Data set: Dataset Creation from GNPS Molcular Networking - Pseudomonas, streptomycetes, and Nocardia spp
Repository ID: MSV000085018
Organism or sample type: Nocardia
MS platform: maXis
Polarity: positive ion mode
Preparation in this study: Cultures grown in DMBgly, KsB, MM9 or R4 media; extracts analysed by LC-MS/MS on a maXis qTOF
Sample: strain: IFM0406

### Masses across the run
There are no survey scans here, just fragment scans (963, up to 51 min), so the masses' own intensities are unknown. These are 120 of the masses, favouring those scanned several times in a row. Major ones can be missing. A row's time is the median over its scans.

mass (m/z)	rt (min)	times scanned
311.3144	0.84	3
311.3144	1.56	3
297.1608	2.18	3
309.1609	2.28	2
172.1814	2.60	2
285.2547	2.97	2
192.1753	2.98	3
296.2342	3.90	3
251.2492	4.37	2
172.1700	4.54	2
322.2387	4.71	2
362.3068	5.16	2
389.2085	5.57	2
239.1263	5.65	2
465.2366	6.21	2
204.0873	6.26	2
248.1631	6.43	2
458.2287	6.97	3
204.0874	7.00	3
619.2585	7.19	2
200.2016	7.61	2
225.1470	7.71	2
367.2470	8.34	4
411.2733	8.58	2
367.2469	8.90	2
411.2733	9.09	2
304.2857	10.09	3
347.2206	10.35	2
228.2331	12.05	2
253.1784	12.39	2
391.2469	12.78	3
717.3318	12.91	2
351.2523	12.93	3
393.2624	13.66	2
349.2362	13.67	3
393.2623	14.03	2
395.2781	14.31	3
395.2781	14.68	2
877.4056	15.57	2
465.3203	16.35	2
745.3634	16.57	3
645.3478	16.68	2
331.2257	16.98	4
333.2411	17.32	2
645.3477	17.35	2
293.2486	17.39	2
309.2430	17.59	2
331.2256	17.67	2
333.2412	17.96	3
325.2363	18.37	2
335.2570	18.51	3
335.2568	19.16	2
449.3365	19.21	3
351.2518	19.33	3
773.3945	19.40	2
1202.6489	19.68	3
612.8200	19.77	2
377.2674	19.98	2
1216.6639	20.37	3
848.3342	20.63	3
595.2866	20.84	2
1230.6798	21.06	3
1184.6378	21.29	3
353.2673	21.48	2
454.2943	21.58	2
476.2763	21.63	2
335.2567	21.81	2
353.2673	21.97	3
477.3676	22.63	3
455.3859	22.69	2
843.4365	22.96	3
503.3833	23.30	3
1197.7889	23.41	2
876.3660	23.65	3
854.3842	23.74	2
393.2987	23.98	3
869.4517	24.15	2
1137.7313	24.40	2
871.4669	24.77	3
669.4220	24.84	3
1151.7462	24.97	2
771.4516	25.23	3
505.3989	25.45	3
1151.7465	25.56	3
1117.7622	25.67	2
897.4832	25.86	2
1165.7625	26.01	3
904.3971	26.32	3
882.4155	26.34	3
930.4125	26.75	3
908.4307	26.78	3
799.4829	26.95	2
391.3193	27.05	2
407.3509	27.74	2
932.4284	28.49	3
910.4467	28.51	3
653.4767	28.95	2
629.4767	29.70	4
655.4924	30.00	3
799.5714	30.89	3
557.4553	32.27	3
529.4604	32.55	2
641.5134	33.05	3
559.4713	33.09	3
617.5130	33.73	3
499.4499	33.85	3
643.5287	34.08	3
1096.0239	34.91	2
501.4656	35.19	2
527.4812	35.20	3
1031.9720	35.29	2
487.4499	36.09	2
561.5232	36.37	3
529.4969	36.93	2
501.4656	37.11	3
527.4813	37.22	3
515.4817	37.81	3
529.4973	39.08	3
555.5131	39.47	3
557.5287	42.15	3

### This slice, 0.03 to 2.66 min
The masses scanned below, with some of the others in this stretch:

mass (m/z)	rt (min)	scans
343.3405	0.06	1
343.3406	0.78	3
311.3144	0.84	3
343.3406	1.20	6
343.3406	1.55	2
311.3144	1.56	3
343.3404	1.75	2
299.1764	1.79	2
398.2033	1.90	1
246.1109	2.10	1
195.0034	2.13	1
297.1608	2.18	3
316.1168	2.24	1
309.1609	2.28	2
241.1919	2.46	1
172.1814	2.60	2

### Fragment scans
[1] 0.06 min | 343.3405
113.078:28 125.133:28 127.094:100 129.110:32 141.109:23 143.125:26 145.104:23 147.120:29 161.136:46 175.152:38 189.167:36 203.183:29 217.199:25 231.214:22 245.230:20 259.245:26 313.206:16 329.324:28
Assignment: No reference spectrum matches. No confident formula. Small ions: 125.133 C9H17+.

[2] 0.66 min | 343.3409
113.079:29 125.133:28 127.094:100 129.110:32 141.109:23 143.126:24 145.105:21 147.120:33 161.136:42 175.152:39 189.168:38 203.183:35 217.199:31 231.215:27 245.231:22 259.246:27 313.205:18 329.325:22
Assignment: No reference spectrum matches. No confident formula. Small ions: 125.133 C9H17+.

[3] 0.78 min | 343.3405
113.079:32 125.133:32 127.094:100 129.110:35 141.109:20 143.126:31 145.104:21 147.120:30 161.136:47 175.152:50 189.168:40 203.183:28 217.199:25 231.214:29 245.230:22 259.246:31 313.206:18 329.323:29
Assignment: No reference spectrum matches. No confident formula. Small ions: 125.133 C9H17+.

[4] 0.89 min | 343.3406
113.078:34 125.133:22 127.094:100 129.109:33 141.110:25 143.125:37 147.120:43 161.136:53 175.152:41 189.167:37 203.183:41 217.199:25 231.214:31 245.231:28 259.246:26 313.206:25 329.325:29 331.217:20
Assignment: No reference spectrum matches. No confident formula. Small ions: 125.133 C9H17+.

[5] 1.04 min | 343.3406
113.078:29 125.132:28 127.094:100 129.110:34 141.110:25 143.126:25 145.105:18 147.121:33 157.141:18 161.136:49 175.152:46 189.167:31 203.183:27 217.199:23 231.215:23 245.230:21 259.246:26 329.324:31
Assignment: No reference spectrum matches. No confident formula. Small ions: 125.132 C9H17+.

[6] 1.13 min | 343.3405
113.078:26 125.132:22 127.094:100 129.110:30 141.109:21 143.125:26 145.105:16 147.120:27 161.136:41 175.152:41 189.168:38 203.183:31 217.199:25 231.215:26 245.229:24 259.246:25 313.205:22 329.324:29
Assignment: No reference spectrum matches. No confident formula. Small ions: 125.132 C9H17+.

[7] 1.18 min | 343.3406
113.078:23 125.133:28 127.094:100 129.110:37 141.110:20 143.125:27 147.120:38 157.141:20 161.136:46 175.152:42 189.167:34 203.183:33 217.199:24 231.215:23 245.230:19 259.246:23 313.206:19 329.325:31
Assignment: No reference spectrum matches. No confident formula. Small ions: 125.133 C9H17+.

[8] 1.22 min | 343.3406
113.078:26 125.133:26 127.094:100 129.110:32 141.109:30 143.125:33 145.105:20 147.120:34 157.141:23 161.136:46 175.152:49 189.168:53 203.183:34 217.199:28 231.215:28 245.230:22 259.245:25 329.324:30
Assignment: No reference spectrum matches. No confident formula. Small ions: 125.133 C9H17+.

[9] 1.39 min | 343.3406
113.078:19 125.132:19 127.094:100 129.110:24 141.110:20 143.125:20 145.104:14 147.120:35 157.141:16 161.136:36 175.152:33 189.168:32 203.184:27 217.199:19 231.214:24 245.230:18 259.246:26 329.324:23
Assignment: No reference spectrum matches. No confident formula. Small ions: 125.132 C9H17+.

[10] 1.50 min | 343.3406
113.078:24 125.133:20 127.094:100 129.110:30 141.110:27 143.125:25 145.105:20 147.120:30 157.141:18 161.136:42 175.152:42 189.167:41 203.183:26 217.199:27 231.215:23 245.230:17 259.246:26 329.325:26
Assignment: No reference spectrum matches. No confident formula. Small ions: 125.133 C9H17+.

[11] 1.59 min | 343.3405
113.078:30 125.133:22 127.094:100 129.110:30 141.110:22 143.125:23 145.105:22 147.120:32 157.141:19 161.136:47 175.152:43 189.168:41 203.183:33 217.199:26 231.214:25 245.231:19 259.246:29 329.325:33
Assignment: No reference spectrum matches. No confident formula. Small ions: 125.133 C9H17+.

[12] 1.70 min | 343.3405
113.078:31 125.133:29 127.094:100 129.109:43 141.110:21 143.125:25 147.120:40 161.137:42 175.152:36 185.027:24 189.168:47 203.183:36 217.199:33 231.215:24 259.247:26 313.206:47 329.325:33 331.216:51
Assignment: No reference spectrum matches. No confident formula. Small ions: 125.133 C9H17+.

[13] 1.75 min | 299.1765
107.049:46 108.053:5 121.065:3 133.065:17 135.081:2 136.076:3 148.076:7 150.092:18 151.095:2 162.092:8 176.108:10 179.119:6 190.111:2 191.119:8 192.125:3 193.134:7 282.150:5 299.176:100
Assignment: Best ion formula, uncertain: C18H23N2O2+. Estimated probability 0.84.

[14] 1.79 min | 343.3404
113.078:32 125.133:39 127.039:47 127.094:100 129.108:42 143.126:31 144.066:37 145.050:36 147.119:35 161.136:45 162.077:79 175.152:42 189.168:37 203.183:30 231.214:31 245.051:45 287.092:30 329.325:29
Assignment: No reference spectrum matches. No confident formula. Small ions: 125.133 C9H17+.

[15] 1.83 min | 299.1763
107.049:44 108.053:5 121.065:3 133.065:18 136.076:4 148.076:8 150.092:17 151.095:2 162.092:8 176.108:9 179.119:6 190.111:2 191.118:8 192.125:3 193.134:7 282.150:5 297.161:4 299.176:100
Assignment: Best ion formula, uncertain: C18H23N2O2+. Estimated probability 0.84.

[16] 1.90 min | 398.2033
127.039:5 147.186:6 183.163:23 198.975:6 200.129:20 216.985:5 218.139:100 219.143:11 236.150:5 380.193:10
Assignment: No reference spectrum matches. No confident formula. Neutral losses: H2O to 380.193, C6H12O6 to 218.139.

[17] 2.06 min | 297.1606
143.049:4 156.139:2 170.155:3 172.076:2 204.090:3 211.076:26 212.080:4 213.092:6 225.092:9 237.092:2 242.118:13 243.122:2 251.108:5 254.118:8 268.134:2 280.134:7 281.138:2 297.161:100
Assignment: Assigned product ions: 242.118 C15H16NO2+, 211.076 C14H11O2+. Ion C18H21N2O2+, likely [M+H]+ of C18H20N2O2; structure open. Estimated probability 0.97.
Structure candidates for C18H20N2O2 [M+H]+, most likely first:
  0.10 Piperazinomycin, Oc1ccc2cc1Oc1ccc(cc1)CC1CNC(CN1)C2
  0.08 Oc1cccc2c1Oc1ccc(cc1)CC1CNC(CN1)C2
  0.03 Oc1ccc2cc1Oc1cccc(c1)CC1CNC(CN1)C2
  0.79 none of these

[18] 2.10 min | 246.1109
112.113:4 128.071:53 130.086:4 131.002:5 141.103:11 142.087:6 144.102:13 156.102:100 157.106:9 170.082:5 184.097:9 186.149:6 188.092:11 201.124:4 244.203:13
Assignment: Best ion formula, uncertain: C12H17NNaO3+. Estimated probability 0.68.

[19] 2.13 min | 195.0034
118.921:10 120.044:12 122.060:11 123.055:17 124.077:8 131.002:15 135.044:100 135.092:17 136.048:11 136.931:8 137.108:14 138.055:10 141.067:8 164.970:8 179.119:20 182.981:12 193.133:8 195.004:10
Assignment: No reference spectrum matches. No confident formula.

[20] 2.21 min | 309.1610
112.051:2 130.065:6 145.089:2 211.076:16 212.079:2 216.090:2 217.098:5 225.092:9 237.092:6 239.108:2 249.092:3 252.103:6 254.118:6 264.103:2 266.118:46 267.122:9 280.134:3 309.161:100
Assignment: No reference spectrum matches. Candidate ion formulas, none certain: C19H21N2O2+ 0.20. Small ions: 130.065 C9H8N+.

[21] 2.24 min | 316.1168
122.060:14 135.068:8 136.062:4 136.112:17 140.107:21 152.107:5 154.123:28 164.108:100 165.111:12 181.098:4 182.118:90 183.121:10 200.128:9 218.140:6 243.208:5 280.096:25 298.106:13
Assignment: Peaks explained: 280.096 C17H14NO3+, 164.108 C10H14NO+. Best formula C17H17NO5 as [M+H]+; not identified further.

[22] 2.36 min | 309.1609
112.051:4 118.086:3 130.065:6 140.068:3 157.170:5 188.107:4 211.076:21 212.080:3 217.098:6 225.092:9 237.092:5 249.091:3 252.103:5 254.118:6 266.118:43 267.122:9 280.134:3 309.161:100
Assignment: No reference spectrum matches. Candidate ion formulas, none certain: C19H21N2O2+ 0.26. Small ions: 157.170 C9H21N2+, 130.065 C9H8N+, 118.086 C5H12NO2+.

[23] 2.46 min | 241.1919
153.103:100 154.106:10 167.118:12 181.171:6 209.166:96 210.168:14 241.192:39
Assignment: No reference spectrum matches. Candidate ion formulas, none certain: C13H25N2O2+ 0.59. Neutral losses: CH4O to 209.166.

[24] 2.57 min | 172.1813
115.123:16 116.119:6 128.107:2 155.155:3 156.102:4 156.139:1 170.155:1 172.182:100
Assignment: Ion C9H22N3+, likely [M+H]+ of C9H21N3; structure open. Estimated probability 0.71.

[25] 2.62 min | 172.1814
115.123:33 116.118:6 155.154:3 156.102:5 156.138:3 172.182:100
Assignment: Ion C9H22N3+, likely [M+H]+ of C9H21N3; structure open. Estimated probability 0.71.

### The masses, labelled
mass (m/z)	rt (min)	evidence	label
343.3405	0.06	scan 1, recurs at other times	unknown (perhaps background, or a peak's tail)
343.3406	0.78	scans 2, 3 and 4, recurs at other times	unknown (perhaps background, or a peak's tail)
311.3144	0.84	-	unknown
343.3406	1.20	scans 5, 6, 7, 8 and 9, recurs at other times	unknown (perhaps background, or a peak's tail)
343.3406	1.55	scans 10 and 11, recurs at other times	unknown (perhaps background, or a peak's tail)
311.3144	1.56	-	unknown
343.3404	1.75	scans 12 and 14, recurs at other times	unknown (perhaps background, or a peak's tail)
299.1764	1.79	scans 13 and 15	tentatively C18H23N2O2+
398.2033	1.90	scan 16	unknown
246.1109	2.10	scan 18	tentatively C12H17NNaO3+
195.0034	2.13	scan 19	unknown
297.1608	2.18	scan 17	probably C18H20N2O2 [M+H]+
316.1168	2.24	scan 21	probably C17H17NO5 [M+H]+
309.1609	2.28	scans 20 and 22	unknown
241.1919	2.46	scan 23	unknown
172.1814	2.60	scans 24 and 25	probably C9H21N3 [M+H]+